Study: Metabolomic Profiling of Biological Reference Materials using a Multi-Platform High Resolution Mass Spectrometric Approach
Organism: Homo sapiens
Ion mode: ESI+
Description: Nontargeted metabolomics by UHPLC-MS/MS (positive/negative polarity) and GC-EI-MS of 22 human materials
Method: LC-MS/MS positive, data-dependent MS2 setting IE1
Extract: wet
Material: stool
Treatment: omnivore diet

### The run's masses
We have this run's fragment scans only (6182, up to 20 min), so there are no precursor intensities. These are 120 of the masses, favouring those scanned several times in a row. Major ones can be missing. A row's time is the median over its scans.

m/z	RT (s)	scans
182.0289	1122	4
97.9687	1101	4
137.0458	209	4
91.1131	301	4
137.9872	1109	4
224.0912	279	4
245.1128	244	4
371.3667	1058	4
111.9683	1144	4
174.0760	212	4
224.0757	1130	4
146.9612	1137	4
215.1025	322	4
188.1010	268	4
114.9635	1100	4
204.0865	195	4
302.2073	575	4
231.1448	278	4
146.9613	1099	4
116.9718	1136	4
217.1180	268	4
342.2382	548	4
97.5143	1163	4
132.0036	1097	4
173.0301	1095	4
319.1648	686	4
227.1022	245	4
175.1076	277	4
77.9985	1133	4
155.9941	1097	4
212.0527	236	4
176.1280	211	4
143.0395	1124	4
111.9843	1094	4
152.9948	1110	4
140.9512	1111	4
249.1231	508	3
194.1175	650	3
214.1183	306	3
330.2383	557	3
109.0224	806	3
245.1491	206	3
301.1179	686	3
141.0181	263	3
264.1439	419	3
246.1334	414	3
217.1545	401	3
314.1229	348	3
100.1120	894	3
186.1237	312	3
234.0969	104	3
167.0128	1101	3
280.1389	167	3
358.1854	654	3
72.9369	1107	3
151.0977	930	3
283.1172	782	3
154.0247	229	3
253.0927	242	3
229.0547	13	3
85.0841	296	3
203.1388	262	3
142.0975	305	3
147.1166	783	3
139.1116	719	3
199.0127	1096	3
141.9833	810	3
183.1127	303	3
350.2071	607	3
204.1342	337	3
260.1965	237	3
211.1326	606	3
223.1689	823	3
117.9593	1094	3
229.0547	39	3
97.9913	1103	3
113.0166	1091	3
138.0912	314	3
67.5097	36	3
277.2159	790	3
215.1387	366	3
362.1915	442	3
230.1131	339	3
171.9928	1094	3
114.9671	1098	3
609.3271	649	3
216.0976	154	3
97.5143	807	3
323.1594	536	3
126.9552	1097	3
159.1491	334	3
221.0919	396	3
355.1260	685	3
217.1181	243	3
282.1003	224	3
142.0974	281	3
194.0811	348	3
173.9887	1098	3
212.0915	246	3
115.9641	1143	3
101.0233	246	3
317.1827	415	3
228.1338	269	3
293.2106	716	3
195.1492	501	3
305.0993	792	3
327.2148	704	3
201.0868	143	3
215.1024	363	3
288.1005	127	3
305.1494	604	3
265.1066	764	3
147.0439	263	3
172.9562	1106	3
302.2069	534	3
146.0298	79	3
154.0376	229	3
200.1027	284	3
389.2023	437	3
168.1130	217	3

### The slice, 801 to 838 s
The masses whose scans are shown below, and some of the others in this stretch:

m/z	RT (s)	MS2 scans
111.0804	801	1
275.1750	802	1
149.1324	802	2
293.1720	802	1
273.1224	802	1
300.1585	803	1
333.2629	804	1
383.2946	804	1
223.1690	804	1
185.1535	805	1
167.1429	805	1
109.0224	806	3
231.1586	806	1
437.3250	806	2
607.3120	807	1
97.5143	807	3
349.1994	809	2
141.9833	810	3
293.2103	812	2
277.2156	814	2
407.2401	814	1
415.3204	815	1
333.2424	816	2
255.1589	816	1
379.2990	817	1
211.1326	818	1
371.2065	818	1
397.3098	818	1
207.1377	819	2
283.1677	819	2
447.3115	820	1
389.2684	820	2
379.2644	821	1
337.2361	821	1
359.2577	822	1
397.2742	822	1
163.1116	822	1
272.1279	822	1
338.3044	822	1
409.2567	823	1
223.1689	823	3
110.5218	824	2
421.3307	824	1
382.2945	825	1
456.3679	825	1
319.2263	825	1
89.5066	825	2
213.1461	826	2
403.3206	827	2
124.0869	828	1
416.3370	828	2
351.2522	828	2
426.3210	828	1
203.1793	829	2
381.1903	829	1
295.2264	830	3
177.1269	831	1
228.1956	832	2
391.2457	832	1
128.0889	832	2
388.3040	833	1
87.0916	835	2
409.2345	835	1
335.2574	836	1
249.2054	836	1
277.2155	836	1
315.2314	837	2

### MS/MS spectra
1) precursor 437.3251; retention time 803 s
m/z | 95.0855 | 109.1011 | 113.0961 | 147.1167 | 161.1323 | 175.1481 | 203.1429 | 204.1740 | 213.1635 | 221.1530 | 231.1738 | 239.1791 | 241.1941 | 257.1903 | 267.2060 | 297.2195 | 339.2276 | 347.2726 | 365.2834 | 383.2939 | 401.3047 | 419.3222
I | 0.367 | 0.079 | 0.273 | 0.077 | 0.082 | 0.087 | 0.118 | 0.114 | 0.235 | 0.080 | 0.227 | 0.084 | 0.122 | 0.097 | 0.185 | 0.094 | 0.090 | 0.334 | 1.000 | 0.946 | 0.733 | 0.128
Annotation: Composition C26H45O5+; not identified further. Estimated probability 1.00. Likely class: Steroids and steroid derivatives.
Peak assignments:
  m/z 95.0855 C7H11+
  m/z 109.1011 C8H13+
  m/z 113.0961 C7H13O+
  m/z 147.1167 C11H15+
  m/z 161.1323 C12H17+
  m/z 175.1481 C13H19+
  m/z 203.1429 C14H19O+
  m/z 213.1635 C16H21+
  m/z 221.1530 C14H21O2+
  m/z 231.1738 C16H23O+
  m/z 239.1791 C18H23+
  m/z 347.2726 C26H35+
  m/z 365.2834 C26H37O+
  m/z 383.2939 C26H39O2+ (3 H2O lost)
  m/z 401.3047 C26H41O3+ (2 H2O lost)

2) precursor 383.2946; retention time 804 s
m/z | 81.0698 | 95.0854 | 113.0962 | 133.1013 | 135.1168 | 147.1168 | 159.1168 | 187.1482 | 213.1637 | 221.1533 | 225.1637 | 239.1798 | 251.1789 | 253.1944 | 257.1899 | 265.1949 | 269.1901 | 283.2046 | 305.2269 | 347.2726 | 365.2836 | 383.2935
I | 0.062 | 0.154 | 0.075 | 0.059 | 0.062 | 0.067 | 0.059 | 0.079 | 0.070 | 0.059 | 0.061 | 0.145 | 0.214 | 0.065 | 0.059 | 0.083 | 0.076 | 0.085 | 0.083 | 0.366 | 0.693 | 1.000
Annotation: Composition C26H39O2+; not identified further. Estimated probability 0.99. Likely class: Steroids and steroid derivatives.
Peak assignments:
  m/z 81.0698 C6H9+
  m/z 95.0854 C7H11+
  m/z 113.0962 C7H13O+
  m/z 133.1013 C10H13+
  m/z 135.1168 C10H15+
  m/z 147.1168 C11H15+
  m/z 159.1168 C12H15+
  m/z 187.1482 C14H19+ (C12H20O2 lost)
  m/z 213.1637 C16H21+ (C10H18O2 lost)
  m/z 221.1533 C14H21O2+ (C12H18 lost)
  m/z 225.1637 C17H21+ (C9H18O2 lost)
  m/z 239.1798 C18H23+ (C8H16O2 lost)
  m/z 251.1789 C19H23+ (C7H16O2 lost)
  m/z 253.1944 C19H25+ (C7H14O2 lost)
  m/z 257.1899 C18H25O+ (C8H14O lost)
  m/z 265.1949 C20H25+ (C6H14O2 lost)
  m/z 269.1901 C19H25O+ (C7H14O lost)
  m/z 283.2046 C20H27O+ (C6H12O lost)
  m/z 305.2269 C23H29+
  m/z 347.2726 C26H35+ (2 H2O lost)
  m/z 365.2836 C26H37O+ (H2O lost)
  m/z 383.2935 C26H39O2+ (precursor)

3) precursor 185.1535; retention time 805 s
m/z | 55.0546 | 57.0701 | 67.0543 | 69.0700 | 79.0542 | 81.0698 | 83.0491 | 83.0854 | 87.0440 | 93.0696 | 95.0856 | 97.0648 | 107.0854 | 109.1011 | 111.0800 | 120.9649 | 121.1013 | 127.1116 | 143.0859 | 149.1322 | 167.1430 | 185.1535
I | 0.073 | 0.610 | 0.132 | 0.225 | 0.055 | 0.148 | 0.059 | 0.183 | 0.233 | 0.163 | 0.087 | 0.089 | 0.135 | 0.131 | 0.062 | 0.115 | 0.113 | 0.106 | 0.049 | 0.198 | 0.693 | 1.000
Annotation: C11H21O2+; most likely C11H20O2 as [M+H]+. No structure assigned. Estimated probability 0.85.
Peak assignments:
  m/z 55.0546 C4H7+ (C7H14O2 lost)
  m/z 57.0701 C4H9+ (C7H12O2 lost)
  m/z 67.0543 C5H7+ (C6H14O2 lost)
  m/z 69.0700 C5H9+ (C6H12O2 lost)
  m/z 79.0542 C6H7+
  m/z 81.0698 C6H9+ (C5H12O2 lost)
  m/z 83.0491 C5H7O+ (C6H14O lost)
  m/z 83.0854 C6H11+ (C5H10O2 lost)
  m/z 87.0440 C4H7O2+ (C7H14 lost)
  m/z 93.0696 C7H9+
  m/z 95.0856 C7H11+ (C4H10O2 lost)
  m/z 97.0648 C6H9O+ (C5H12O lost)
  m/z 107.0854 C8H11+
  m/z 109.1011 C8H13+ (C3H8O2 lost)
  m/z 111.0800 C7H11O+ (C4H10O lost)
  m/z 121.1013 C9H13+
  m/z 127.1116 C8H15O+ (C3H6O lost)
  m/z 149.1322 C11H17+ (2 H2O lost)
  m/z 167.1430 C11H19O+ (H2O lost)
  m/z 185.1535 C11H21O2+ (precursor)

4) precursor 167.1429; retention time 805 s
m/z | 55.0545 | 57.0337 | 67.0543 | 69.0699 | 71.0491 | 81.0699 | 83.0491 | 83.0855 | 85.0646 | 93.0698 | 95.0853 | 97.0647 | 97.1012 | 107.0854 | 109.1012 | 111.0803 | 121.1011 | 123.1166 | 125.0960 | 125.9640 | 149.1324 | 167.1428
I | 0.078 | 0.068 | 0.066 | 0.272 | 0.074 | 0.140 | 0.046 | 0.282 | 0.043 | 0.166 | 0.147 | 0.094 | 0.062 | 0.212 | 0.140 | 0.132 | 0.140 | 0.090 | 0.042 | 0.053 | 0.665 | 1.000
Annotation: Comes out with scan 3, and together they fit one molecule, C11H20O2, as [M+H]+ there and [M+H-H2O]+ here. That would make the ion C11H19O+.
Peak assignments:
  m/z 55.0545 C4H7+ (C7H12O lost)
  m/z 57.0337 C3H5O+ (C8H14 lost)
  m/z 67.0543 C5H7+ (C6H12O lost)
  m/z 69.0699 C5H9+ (C6H10O lost)
  m/z 71.0491 C4H7O+ (C7H12 lost)
  m/z 81.0699 C6H9+ (C5H10O lost)
  m/z 83.0491 C5H7O+ (C6H12 lost)
  m/z 83.0855 C6H11+ (C5H8O lost)
  m/z 85.0646 C5H9O+ (C6H10 lost)
  m/z 93.0698 C7H9+ (C4H10O lost)
  m/z 95.0853 C7H11+ (C4H8O lost)
  m/z 97.0647 C6H9O+ (C5H10 lost)
  m/z 97.1012 C7H13+ (C4H6O lost)
  m/z 107.0854 C8H11+ (C3H8O lost)
  m/z 109.1012 C8H13+ (C3H6O lost)
  m/z 111.0803 C7H11O+ (C4H8 lost)
  m/z 121.1011 C9H13+ (C2H6O lost)
  m/z 123.1166 C9H15+ (C2H4O lost)
  m/z 125.0960 C8H13O+ (C3H6 lost)
  m/z 149.1324 C11H17+ (H2O lost)
  m/z 167.1428 C11H19O+ (precursor)

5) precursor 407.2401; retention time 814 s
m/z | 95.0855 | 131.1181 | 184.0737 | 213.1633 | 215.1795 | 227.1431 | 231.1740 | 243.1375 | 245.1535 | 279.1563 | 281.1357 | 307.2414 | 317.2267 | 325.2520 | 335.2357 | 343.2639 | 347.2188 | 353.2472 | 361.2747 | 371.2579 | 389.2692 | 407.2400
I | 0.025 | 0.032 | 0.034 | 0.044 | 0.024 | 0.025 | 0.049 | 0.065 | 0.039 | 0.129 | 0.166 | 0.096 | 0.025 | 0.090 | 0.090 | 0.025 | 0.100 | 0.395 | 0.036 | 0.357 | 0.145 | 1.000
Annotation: Mass differences fit C2H4O2 to 347.2188. Small ions: 131.1181 C6H15N2O+, 95.0855 C7H11+. Formula: undetermined. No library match.

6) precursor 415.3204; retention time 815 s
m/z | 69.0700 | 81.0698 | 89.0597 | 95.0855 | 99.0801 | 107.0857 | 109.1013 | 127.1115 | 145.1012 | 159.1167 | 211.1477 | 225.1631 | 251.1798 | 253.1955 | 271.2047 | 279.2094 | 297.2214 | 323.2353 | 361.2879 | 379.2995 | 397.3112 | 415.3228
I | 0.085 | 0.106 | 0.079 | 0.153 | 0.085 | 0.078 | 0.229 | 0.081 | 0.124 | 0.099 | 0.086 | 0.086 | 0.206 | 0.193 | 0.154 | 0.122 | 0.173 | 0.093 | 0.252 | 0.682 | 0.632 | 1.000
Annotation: Composition C27H43O3+; not identified further. Estimated probability 1.00. Likely class: Steroids and steroid derivatives.
Peak assignments:
  m/z 69.0700 C5H9+
  m/z 81.0698 C6H9+
  m/z 95.0855 C7H11+
  m/z 99.0801 C6H11O+
  m/z 107.0857 C8H11+
  m/z 109.1013 C8H13+
  m/z 127.1115 C8H15O+
  m/z 145.1012 C11H13+
  m/z 159.1167 C12H15+
  m/z 211.1477 C16H19+
  m/z 225.1631 C17H21+ (C10H22O3 lost)
  m/z 253.1955 C19H25+ (C8H18O3 lost)
  m/z 271.2047 C19H27O+ (C8H16O2 lost)
  m/z 297.2214 C21H29O+ (C6H14O2 lost)
  m/z 361.2879 C27H37+ (3 H2O lost)
  m/z 379.2995 C27H39O+ (2 H2O lost)
  m/z 397.3112 C27H41O2+ (H2O lost)
  m/z 415.3228 C27H43O3+ (precursor)

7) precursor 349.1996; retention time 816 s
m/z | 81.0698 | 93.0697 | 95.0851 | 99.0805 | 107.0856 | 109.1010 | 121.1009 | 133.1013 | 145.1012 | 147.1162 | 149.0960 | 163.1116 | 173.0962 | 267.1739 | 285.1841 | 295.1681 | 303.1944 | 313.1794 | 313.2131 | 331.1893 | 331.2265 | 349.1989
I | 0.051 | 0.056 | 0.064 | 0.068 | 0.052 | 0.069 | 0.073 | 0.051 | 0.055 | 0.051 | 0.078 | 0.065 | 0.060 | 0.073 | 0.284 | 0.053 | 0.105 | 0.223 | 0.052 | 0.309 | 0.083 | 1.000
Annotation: Composition C20H29O5+; not identified further. Estimated probability 0.92.
Peak assignments:
  m/z 81.0698 C6H9+
  m/z 93.0697 C7H9+
  m/z 95.0851 C7H11+
  m/z 99.0805 C6H11O+
  m/z 107.0856 C8H11+
  m/z 109.1010 C8H13+
  m/z 121.1009 C9H13+
  m/z 133.1013 C10H13+
  m/z 145.1012 C11H13+
  m/z 147.1162 C11H15+
  m/z 149.0960 C10H13O+
  m/z 163.1116 C11H15O+ (C9H14O4 lost)
  m/z 173.0962 C12H13O+ (C8H16O4 lost)
  m/z 267.1739 C19H23O+
  m/z 285.1841 C19H25O2+ (CH2O2 + H2O lost)
  m/z 295.1681 C20H23O2+ (3 H2O lost)
  m/z 303.1944 C19H27O3+ (CH2O2 lost)
  m/z 313.1794 C20H25O3+ (2 H2O lost)
  m/z 331.1893 C20H27O4+ (H2O lost)
  m/z 349.1989 C20H29O5+ (precursor)

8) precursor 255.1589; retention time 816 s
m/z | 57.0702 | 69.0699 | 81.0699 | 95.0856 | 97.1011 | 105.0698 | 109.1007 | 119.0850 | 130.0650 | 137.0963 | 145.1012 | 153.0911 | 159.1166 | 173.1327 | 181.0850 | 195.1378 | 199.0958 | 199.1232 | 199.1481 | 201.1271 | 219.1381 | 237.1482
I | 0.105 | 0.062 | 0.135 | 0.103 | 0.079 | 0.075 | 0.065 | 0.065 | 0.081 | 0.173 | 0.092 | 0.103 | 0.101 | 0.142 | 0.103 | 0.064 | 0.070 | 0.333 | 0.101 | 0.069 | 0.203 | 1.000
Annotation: Mass differences fit H2O to 237.1482, 2 H2O to 219.1381. Small ions: 153.0911 C9H13O2+, 137.0963 C9H13O+, 130.0650 C9H8N+, 119.0850 C9H11+, 109.1007 C8H13+, 105.0698 C8H9+, 97.1011 C7H13+, 95.0856 C7H11+, 81.0699 C6H9+, 69.0699 C5H9+, 57.0702 C4H9+. Formula: undetermined. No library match.

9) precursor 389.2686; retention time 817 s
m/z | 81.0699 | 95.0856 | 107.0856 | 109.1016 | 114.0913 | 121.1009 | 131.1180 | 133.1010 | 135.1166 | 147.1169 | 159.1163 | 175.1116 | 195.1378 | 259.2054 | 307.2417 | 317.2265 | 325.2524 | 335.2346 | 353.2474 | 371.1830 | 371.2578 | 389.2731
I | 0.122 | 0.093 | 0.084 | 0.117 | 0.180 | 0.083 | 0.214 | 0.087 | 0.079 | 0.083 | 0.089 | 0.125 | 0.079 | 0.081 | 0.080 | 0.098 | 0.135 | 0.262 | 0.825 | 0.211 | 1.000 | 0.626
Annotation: Mass differences fit H2O to 371.2578, 2 H2O to 353.2474, CH2O2 + H2O to 325.2524. Small ions: 159.1163 C12H15+, 147.1169 C11H15+, 135.1166 C10H15+, 133.1010 C10H13+, 131.1180 C6H15N2O+, 121.1009 C9H13+, 114.0913 C6H12NO+, 109.1016 C8H13+, 107.0856 C8H11+, 95.0856 C7H11+, 81.0699 C6H9+. Formula: undetermined. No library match.

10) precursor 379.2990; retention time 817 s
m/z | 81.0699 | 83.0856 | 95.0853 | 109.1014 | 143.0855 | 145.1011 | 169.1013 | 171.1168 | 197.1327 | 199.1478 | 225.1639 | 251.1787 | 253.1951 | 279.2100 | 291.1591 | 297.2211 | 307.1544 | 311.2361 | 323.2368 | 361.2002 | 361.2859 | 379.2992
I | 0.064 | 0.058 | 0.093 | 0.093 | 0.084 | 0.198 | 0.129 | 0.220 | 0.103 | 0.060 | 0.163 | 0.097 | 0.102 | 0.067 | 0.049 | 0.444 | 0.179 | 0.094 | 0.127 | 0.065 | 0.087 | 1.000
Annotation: Composition C27H39O+; not identified further. Estimated probability 1.00. Likely class: Steroids and steroid derivatives.
Peak assignments:
  m/z 81.0699 C6H9+
  m/z 83.0856 C6H11+
  m/z 95.0853 C7H11+
  m/z 109.1014 C8H13+
  m/z 143.0855 C11H11+
  m/z 145.1011 C11H13+
  m/z 169.1013 C13H13+
  m/z 171.1168 C13H15+
  m/z 197.1327 C15H17+ (C12H22O lost)
  m/z 199.1478 C15H19+ (C12H20O lost)
  m/z 225.1639 C17H21+ (C10H18O lost)
  m/z 251.1787 C19H23+ (C8H16O lost)
  m/z 253.1951 C19H25+ (C8H14O lost)
  m/z 279.2100 C21H27+ (C6H12O lost)
  m/z 297.2211 C21H29O+ (C6H10 lost)
  m/z 311.2361 C22H31O+ (C5H8 lost)
  m/z 323.2368 C23H31O+ (C4H8 lost)
  m/z 379.2992 C27H39O+ (precursor)

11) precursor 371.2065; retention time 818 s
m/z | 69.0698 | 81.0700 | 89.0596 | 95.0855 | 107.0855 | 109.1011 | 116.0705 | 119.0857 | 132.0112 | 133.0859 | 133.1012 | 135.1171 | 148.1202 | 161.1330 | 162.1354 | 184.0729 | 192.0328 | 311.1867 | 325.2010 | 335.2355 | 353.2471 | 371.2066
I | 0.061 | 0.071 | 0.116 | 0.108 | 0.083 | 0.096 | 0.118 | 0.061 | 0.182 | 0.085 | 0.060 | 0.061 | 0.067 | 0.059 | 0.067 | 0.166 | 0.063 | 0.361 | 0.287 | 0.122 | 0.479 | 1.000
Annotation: Mass differences fit CH2O2 to 325.2010, C2H4O2 to 311.1867. Small ions: 161.1330 C12H17+, 135.1171 C10H15+, 133.1012 C10H13+, 133.0859 C6H13O3+, 119.0857 C9H11+, 116.0705 C5H10NO2+, 109.1011 C8H13+, 107.0855 C8H11+, 95.0855 C7H11+, 89.0596 C4H9O2+, 81.0700 C6H9+, 69.0698 C5H9+. Formula: undetermined. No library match.

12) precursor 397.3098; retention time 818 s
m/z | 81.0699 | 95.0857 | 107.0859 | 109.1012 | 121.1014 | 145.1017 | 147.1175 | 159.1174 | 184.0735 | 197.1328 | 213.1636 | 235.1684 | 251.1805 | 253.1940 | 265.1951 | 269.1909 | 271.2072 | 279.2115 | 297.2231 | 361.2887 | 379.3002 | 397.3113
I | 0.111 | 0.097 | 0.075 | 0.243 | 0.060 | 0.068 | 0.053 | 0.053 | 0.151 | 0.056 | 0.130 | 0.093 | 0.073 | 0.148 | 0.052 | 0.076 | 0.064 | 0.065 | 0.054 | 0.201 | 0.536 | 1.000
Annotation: Composition C27H41O2+; not identified further. Estimated probability 1.00. Likely class: Steroids and steroid derivatives.
Peak assignments:
  m/z 81.0699 C6H9+
  m/z 95.0857 C7H11+
  m/z 107.0859 C8H11+
  m/z 109.1012 C8H13+
  m/z 121.1014 C9H13+
  m/z 145.1017 C11H13+
  m/z 147.1175 C11H15+
  m/z 159.1174 C12H15+
  m/z 197.1328 C15H17+
  m/z 213.1636 C16H21+ (C11H20O2 lost)
  m/z 235.1684 C15H23O2+ (C12H18 lost)
  m/z 253.1940 C19H25+ (C8H16O2 lost)
  m/z 265.1951 C20H25+ (C7H16O2 lost)
  m/z 269.1909 C19H25O+ (C8H16O lost)
  m/z 279.2115 C21H27+ (C6H14O2 lost)
  m/z 361.2887 C27H37+ (2 H2O lost)
  m/z 379.3002 C27H39O+ (H2O lost)
  m/z 397.3113 C27H41O2+ (precursor)

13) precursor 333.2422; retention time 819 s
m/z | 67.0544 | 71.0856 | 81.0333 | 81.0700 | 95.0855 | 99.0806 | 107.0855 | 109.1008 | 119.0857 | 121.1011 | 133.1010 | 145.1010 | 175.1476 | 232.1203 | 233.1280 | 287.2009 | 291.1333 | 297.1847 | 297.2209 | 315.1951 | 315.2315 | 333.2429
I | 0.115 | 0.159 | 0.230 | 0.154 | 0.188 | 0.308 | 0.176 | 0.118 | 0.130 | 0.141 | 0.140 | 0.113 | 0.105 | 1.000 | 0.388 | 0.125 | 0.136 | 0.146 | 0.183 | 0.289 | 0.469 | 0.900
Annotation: Composition C21H33O3+; not identified further. Estimated probability 0.96.
Chance of each structure for C21H32O3 [M+H]+:
  10% oxymetholone, CC12CC(=CO)C(=O)CC1CCC1C2CCC2(C)C1CCC2(C)O
  10% 21-Hydroxypregnenolone, CC12CCC(O)CC1=CCC1C2CCC2(C)C(C(=O)CO)CCC12
  8% 5beta-dihydrodeoxycorticosterone, CC12CCC(=O)CC1CCC1C2CCC2(C)C(C(=O)CO)CCC12
  4% CC(=O)C1CCC2C3CCC4CCCC(O)C4(C)C3C(=O)CC12C
  68% something else
Peak assignments:
  m/z 67.0544 C5H7+
  m/z 71.0856 C5H11+
  m/z 81.0333 C5H5O+
  m/z 81.0700 C6H9+
  m/z 95.0855 C7H11+
  m/z 99.0806 C6H11O+
  m/z 107.0855 C8H11+
  m/z 109.1008 C8H13+
  m/z 119.0857 C9H11+
  m/z 121.1011 C9H13+
  m/z 133.1010 C10H13+
  m/z 145.1010 C11H13+ (C10H20O3 lost)
  m/z 175.1476 C13H19+ (C8H14O3 lost)
  m/z 287.2009 C19H27O2+ (C2H6O lost)
  m/z 297.2209 C21H29O+ (2 H2O lost)
  m/z 315.2315 C21H31O2+ (H2O lost)
  m/z 333.2429 C21H33O3+ (precursor)

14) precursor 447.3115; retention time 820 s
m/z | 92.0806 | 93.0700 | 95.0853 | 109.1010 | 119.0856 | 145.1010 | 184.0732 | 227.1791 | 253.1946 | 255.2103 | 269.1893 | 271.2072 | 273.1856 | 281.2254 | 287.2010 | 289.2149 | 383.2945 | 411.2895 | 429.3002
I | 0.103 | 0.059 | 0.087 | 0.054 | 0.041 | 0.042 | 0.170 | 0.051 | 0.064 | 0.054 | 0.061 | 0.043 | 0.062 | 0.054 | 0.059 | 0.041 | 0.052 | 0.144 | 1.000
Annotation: Composition C27H43O5+; not identified further. Estimated probability 0.99. Likely class: Steroids and steroid derivatives.
Peak assignments:
  m/z 93.0700 C7H9+
  m/z 95.0853 C7H11+
  m/z 109.1010 C8H13+
  m/z 119.0856 C9H11+
  m/z 145.1010 C11H13+
  m/z 227.1791 C17H23+
  m/z 253.1946 C19H25+ (C8H18O5 lost)
  m/z 255.2103 C19H27+ (C8H16O5 lost)
  m/z 269.1893 C19H25O+ (C8H18O4 lost)
  m/z 273.1856 C18H25O2+ (C9H18O3 lost)
  m/z 281.2254 C21H29+ (C6H14O5 lost)
  m/z 287.2010 C19H27O2+ (C8H16O3 lost)
  m/z 383.2945 C26H39O2+ (CH2O2 + H2O lost)
  m/z 411.2895 C27H39O3+ (2 H2O lost)
  m/z 429.3002 C27H41O4+ (H2O lost)

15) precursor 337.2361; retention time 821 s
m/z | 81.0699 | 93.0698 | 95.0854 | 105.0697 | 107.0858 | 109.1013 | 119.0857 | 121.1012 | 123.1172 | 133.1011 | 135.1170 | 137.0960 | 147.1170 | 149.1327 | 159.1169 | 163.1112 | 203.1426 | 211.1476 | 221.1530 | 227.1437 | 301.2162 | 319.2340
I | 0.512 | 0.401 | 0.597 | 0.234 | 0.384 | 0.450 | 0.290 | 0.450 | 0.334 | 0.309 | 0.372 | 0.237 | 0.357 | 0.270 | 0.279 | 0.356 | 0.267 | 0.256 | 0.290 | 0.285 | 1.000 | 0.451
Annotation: Composition C20H33O4+; not identified further. Estimated probability 0.95.
Peak assignments:
  m/z 81.0699 C6H9+
  m/z 93.0698 C7H9+
  m/z 95.0854 C7H11+
  m/z 105.0697 C8H9+
  m/z 107.0858 C8H11+
  m/z 109.1013 C8H13+
  m/z 119.0857 C9H11+
  m/z 121.1012 C9H13+
  m/z 123.1172 C9H15+
  m/z 133.1011 C10H13+
  m/z 135.1170 C10H15+
  m/z 137.0960 C9H13O+
  m/z 147.1170 C11H15+ (C9H18O4 lost)
  m/z 149.1327 C11H17+ (C9H16O4 lost)
  m/z 159.1169 C12H15+ (C8H18O4 lost)
  m/z 163.1112 C11H15O+ (C9H18O3 lost)
  m/z 203.1426 C14H19O+ (C6H14O3 lost)
  m/z 221.1530 C14H21O2+ (C6H12O2 lost)
  m/z 301.2162 C20H29O2+ (2 H2O lost)

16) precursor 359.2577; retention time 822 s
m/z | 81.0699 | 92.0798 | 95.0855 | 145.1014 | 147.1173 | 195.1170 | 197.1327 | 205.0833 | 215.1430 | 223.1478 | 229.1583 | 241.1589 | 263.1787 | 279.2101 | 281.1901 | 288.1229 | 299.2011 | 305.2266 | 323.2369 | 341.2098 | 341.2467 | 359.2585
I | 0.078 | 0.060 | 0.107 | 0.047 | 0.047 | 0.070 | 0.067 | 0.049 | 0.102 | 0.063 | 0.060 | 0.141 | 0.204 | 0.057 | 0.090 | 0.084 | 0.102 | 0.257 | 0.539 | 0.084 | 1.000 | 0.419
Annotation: Composition C23H35O3+; not identified further. Estimated probability 1.00.
Peak assignments:
  m/z 81.0699 C6H9+
  m/z 95.0855 C7H11+
  m/z 145.1014 C11H13+
  m/z 147.1173 C11H15+
  m/z 195.1170 C15H15+
  m/z 197.1327 C15H17+ (C8H18O3 lost)
  m/z 215.1430 C15H19O+ (C8H16O2 lost)
  m/z 229.1583 C16H21O+ (C7H14O2 lost)
  m/z 241.1589 C17H21O+ (C6H14O2 lost)
  m/z 263.1787 C20H23+
  m/z 279.2101 C21H27+
  m/z 281.1901 C20H25O+
  m/z 299.2011 C20H27O2+ (C3H8O lost)
  m/z 305.2266 C23H29+ (3 H2O lost)
  m/z 323.2369 C23H31O+ (2 H2O lost)
  m/z 341.2467 C23H33O2+ (H2O lost)
  m/z 359.2585 C23H35O3+ (precursor)

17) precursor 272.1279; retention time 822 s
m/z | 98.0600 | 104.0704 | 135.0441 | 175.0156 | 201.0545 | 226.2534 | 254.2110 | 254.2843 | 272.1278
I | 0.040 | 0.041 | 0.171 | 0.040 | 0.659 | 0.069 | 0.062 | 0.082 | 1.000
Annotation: Composition C16H18NO3+; not identified further. Estimated probability 1.00. Likely class: Benzodioxoles.
Peak assignments:
  m/z 98.0600 C5H8NO+ (C11H10O2 lost)
  m/z 104.0704 C4H10NO2+ (C12H8O lost)
  m/z 135.0441 C8H7O2+ (C8H11NO lost)
  m/z 201.0545 C12H9O3+ (C4H9N lost)
  m/z 272.1278 C16H18NO3+ (precursor)

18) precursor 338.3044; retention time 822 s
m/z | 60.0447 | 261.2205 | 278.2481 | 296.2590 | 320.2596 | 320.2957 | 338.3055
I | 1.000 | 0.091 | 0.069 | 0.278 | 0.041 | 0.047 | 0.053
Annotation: Ion formula probably C21H40NO2+. Estimated probability 0.68.
Peak assignments:
  m/z 60.0447 C2H6NO+
  m/z 261.2205 C18H29O+
  m/z 278.2481 C18H32NO+ (C3H8O lost)
  m/z 296.2590 C18H34NO2+ (C3H6 lost)
  m/z 320.2957 C21H38NO+ (H2O lost)
  m/z 338.3055 C21H40NO2+ (precursor)

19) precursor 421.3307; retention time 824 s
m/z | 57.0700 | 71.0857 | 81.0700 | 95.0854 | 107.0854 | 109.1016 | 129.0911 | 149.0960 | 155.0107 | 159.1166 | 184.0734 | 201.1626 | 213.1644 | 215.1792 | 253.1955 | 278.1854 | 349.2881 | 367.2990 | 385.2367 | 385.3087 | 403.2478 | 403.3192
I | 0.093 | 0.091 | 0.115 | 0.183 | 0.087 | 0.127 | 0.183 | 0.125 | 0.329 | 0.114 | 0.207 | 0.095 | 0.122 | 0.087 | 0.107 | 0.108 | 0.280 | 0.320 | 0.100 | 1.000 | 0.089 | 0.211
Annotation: Composition C26H45O4+; not identified further. Estimated probability 0.99. Likely class: Steroids and steroid derivatives.
Peak assignments:
  m/z 57.0700 C4H9+
  m/z 71.0857 C5H11+
  m/z 81.0700 C6H9+
  m/z 95.0854 C7H11+
  m/z 107.0854 C8H11+
  m/z 109.1016 C8H13+
  m/z 129.0911 C7H13O2+
  m/z 149.0960 C10H13O+
  m/z 159.1166 C12H15+
  m/z 213.1644 C16H21+
  m/z 215.1792 C16H23+
  m/z 349.2881 C26H37+
  m/z 367.2990 C26H39O+ (3 H2O lost)
  m/z 385.3087 C26H41O2+ (2 H2O lost)
  m/z 403.3192 C26H43O3+ (H2O lost)

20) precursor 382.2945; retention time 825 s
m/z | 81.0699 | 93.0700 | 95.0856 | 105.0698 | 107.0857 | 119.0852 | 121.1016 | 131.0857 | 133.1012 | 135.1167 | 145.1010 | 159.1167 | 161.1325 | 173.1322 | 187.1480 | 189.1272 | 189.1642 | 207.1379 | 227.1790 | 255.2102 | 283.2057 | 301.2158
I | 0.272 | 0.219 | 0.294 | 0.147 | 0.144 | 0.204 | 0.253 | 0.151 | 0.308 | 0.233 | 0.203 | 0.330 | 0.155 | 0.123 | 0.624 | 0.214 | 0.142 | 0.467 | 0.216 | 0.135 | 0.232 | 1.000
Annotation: Ion formula probably C22H40NO4+. Estimated probability 0.80.
Peak assignments:
  m/z 81.0699 C6H9+
  m/z 93.0700 C7H9+
  m/z 95.0856 C7H11+
  m/z 105.0698 C8H9+
  m/z 107.0857 C8H11+
  m/z 119.0852 C9H11+
  m/z 121.1016 C9H13+
  m/z 131.0857 C10H11+
  m/z 133.1012 C10H13+
  m/z 135.1167 C10H15+
  m/z 145.1010 C11H13+
  m/z 159.1167 C12H15+
  m/z 161.1325 C12H17+
  m/z 173.1322 C13H17+
  m/z 187.1480 C14H19+
  m/z 189.1272 C13H17O+
  m/z 189.1642 C14H21+ (C8H19NO4 lost)
  m/z 207.1379 C13H19O2+ (C9H21NO2 lost)
  m/z 255.2102 C19H27+
  m/z 283.2057 C20H27O+
  m/z 301.2158 C20H29O2+

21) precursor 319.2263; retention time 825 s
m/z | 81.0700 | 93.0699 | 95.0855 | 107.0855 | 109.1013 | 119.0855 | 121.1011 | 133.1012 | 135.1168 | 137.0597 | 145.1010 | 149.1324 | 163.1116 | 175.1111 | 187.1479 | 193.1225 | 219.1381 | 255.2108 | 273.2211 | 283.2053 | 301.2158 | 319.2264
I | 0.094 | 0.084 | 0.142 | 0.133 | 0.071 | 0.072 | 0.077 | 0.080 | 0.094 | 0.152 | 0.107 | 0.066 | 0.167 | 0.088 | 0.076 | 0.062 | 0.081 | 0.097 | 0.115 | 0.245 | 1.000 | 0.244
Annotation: Composition C20H31O3+; not identified further. Estimated probability 1.00.
Peak assignments:
  m/z 81.0700 C6H9+
  m/z 93.0699 C7H9+
  m/z 95.0855 C7H11+
  m/z 107.0855 C8H11+
  m/z 109.1013 C8H13+
  m/z 119.0855 C9H11+
  m/z 121.1011 C9H13+ (C11H18O3 lost)
  m/z 133.1012 C10H13+ (C10H18O3 lost)
  m/z 135.1168 C10H15+ (C10H16O3 lost)
  m/z 137.0597 C8H9O2+ (C12H22O lost)
  m/z 145.1010 C11H13+ (C9H18O3 lost)
  m/z 149.1324 C11H17+ (C9H14O3 lost)
  m/z 163.1116 C11H15O+ (C9H16O2 lost)
  m/z 175.1111 C12H15O+ (C8H16O2 lost)
  m/z 187.1479 C14H19+ (C6H12O3 lost)
  m/z 193.1225 C12H17O2+ (C8H14O lost)
  m/z 219.1381 C14H19O2+ (C6H12O lost)
  m/z 255.2108 C19H27+ (CH2O2 + H2O lost)
  m/z 273.2211 C19H29O+ (CH2O2 lost)
  m/z 283.2053 C20H27O+ (2 H2O lost)
  m/z 301.2158 C20H29O2+ (H2O lost)
  m/z 319.2264 C20H31O3+ (precursor)

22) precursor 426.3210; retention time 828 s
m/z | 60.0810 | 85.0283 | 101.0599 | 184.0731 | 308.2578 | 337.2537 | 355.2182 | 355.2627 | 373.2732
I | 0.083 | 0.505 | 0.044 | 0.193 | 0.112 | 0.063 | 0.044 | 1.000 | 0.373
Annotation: Fragments are those of a acylcarnitine. Mass fits CAR 17:2;O, C24H43NO5, as [M+H]+. The places of the oxygens and of any double bond are not determined.
Peak assignments:
  m/z 60.0810 C3H10N+
  m/z 85.0283 C4H5O2+
  m/z 101.0599 C5H9O2+
  m/z 308.2578 C19H34NO2+ (C5H10O3 lost)
  m/z 355.2627 C24H35O2+
  m/z 373.2732 C24H37O3+ (2 H2O + NH3 lost)

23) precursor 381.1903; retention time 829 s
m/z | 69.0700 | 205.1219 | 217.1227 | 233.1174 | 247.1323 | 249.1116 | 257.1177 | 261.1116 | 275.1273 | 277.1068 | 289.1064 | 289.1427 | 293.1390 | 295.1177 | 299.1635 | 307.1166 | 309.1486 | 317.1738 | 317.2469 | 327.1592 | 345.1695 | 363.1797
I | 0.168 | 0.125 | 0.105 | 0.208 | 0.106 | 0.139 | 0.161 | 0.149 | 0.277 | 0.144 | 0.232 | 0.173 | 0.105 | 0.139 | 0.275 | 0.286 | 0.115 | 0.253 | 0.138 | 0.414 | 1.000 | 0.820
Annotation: C20H29O7+; most likely C20H28O7 as [M+H]+. No structure assigned. Estimated probability 0.96.
Chance of each structure for C20H28O7 [M+H]+:
  32% CC(C)=CCC1(O)C(=O)C(C(=O)C(C)C)=C(O)C1(O)C(=O)C=CC(C)(C)O
  4% CC(C)=CC1OC(C)(C)C2CC3(O)C(=O)C(C(=O)C(C)C)=C(O)C3(O)C12O
  3% CC(C)=CC1C(=O)C2(O)C(O)=C(C(=O)C(C)C)C(=O)C2(O)CC1C(C)(C)O
  61% something else
Peak assignments:
  m/z 69.0700 C5H9+
  m/z 205.1219 C13H17O2+ (C7H12O5 lost)
  m/z 217.1227 C14H17O2+ (C6H12O5 lost)
  m/z 233.1174 C14H17O3+ (C6H12O4 lost)
  m/z 247.1323 C15H19O3+ (C5H10O4 lost)
  m/z 249.1116 C14H17O4+ (C6H12O3 lost)
  m/z 261.1116 C15H17O4+ (C5H12O3 lost)
  m/z 275.1273 C16H19O4+ (C4H10O3 lost)
  m/z 277.1068 C15H17O5+ (C5H12O2 lost)
  m/z 289.1427 C17H21O4+ (C3H8O3 lost)
  m/z 293.1390 C16H21O5+ (C4H8O2 lost)
  m/z 295.1177 C15H19O6+ (C5H10O lost)
  m/z 299.1635 C19H23O3+
  m/z 307.1166 C16H19O6+ (C4H10O lost)
  m/z 309.1486 C20H21O3+
  m/z 317.1738 C19H25O4+ (CH2O2 + H2O lost)
  m/z 327.1592 C20H23O4+ (3 H2O lost)
  m/z 345.1695 C20H25O5+ (2 H2O lost)
  m/z 363.1797 C20H27O6+ (H2O lost)

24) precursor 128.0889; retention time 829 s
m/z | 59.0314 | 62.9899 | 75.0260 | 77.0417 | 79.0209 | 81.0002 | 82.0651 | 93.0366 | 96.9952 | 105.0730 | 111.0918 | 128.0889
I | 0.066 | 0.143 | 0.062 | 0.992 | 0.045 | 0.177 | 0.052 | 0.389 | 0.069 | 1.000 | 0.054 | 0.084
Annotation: Formula: undetermined. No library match.

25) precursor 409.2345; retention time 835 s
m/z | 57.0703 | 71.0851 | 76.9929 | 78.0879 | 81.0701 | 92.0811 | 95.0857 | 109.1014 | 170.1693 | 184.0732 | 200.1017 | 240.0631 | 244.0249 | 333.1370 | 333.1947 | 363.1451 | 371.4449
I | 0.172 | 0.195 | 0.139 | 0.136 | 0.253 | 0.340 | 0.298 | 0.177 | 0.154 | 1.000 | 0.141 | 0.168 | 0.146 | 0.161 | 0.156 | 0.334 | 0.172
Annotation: Small ions: 109.1014 C8H13+, 95.0857 C7H11+, 81.0701 C6H9+, 71.0851 C5H11+, 57.0703 C4H9+. Formula: undetermined. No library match.

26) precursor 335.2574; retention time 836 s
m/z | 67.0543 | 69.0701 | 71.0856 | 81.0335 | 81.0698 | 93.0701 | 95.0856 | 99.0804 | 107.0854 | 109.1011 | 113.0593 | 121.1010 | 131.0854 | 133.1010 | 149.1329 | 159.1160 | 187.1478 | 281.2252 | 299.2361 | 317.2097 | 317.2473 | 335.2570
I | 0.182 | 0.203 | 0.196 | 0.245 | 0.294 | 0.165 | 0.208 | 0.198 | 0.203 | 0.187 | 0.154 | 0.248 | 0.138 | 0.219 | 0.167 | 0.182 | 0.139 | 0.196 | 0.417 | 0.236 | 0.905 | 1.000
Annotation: Composition C21H35O3+; not identified further. Estimated probability 1.00.
Peak assignments:
  m/z 67.0543 C5H7+
  m/z 69.0701 C5H9+
  m/z 71.0856 C5H11+
  m/z 81.0335 C5H5O+
  m/z 81.0698 C6H9+
  m/z 93.0701 C7H9+
  m/z 95.0856 C7H11+
  m/z 99.0804 C6H11O+
  m/z 107.0854 C8H11+
  m/z 109.1011 C8H13+
  m/z 113.0593 C6H9O2+
  m/z 121.1010 C9H13+
  m/z 131.0854 C10H11+
  m/z 133.1010 C10H13+
  m/z 149.1329 C11H17+ (C10H18O3 lost)
  m/z 159.1160 C12H15+ (C9H20O3 lost)
  m/z 187.1478 C14H19+ (C7H16O3 lost)
  m/z 299.2361 C21H31O+ (2 H2O lost)
  m/z 317.2473 C21H33O2+ (H2O lost)
  m/z 335.2570 C21H35O3+ (precursor)

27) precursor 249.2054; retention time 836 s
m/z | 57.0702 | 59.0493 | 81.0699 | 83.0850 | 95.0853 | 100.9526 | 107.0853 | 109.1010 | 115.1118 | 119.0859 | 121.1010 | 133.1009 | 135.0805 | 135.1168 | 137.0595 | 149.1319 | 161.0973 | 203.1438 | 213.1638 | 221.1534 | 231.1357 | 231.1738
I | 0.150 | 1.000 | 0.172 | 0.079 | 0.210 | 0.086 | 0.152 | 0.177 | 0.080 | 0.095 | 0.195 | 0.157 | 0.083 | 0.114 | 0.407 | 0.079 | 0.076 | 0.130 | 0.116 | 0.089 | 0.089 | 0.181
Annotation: C13H29O4+; most likely C13H28O4 as [M+H]+. No structure assigned. Estimated probability 0.96. Likely class: Organooxygen compounds.
Peak assignments:
  m/z 57.0702 C4H9+ (C9H20O4 lost)
  m/z 59.0493 C3H7O+ (C10H22O3 lost)
  m/z 81.0699 C6H9+
  m/z 83.0850 C6H11+
  m/z 95.0853 C7H11+
  m/z 107.0853 C8H11+
  m/z 109.1010 C8H13+
  m/z 115.1118 C7H15O+ (C6H14O3 lost)
  m/z 119.0859 C9H11+
  m/z 121.1010 C9H13+
  m/z 133.1009 C10H13+
  m/z 135.1168 C10H15+
  m/z 149.1319 C11H17+

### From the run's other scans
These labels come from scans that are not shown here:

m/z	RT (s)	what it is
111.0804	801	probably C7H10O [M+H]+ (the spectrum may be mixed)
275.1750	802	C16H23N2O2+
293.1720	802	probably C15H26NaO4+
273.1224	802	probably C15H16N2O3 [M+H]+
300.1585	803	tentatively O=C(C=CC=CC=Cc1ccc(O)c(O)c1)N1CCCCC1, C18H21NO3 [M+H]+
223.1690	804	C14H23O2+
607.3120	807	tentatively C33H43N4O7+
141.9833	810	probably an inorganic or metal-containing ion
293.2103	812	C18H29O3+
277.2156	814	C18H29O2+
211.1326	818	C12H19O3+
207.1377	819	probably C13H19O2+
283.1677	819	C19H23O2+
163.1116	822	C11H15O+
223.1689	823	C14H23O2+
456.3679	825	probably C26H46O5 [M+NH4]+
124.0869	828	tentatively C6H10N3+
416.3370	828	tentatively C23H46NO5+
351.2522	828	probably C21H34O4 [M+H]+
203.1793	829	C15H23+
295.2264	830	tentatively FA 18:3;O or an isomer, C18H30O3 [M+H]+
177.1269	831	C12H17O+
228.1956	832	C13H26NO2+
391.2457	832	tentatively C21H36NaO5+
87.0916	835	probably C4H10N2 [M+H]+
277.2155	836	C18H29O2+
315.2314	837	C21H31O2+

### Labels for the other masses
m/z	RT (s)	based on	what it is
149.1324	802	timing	probably [M+H-2H2O]+ of the molecule that gives 185.1535 (C11H20O2)
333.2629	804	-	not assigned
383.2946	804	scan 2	C26H39O2+
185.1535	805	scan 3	probably C11H20O2 [M+H]+
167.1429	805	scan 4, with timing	probably [M+H-H2O]+ of the molecule that gives 185.1535 (C11H20O2)
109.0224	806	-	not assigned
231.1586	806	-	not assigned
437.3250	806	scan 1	C26H45O5+
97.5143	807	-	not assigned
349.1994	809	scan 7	C20H29O5+
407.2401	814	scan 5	not assigned
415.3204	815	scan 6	C27H43O3+
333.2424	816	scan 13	C21H33O3+
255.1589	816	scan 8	not assigned
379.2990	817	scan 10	C27H39O+
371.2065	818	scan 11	not assigned
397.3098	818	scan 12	C27H41O2+
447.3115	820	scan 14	C27H43O5+
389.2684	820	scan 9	not assigned
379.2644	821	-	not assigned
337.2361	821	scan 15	C20H33O4+
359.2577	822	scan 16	C23H35O3+
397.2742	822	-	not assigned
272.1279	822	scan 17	C16H18NO3+
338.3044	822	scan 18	tentatively C21H40NO2+
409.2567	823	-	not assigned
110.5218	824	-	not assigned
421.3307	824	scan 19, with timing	probably [M+H-H2O]+ of the molecule that gives 456.3679 (C26H46O5)
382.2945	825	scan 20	tentatively C22H40NO4+
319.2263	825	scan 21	C20H31O3+
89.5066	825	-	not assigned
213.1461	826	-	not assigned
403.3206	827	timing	probably [M+H-2H2O]+ of the molecule that gives 456.3679 (C26H46O5)
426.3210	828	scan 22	CAR 17:2;O, C24H43NO5 [M+H]+
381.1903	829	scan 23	probably C20H28O7 [M+H]+
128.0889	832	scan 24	not assigned
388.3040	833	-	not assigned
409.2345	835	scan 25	not assigned
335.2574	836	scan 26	C21H35O3+
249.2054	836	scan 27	probably C13H28O4 [M+H]+

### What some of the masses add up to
- At 805 s, 3 masses probably come from one molecule, C11H20O2: 185.1535 [M+H]+, 167.1429 [M+H-H2O]+ and 149.1324 [M+H-2H2O]+.
- At 825 s, 3 masses probably come from one molecule, C26H46O5: 456.3679 [M+NH4]+, 421.3307 [M+H-H2O]+ and 403.3206 [M+H-2H2O]+.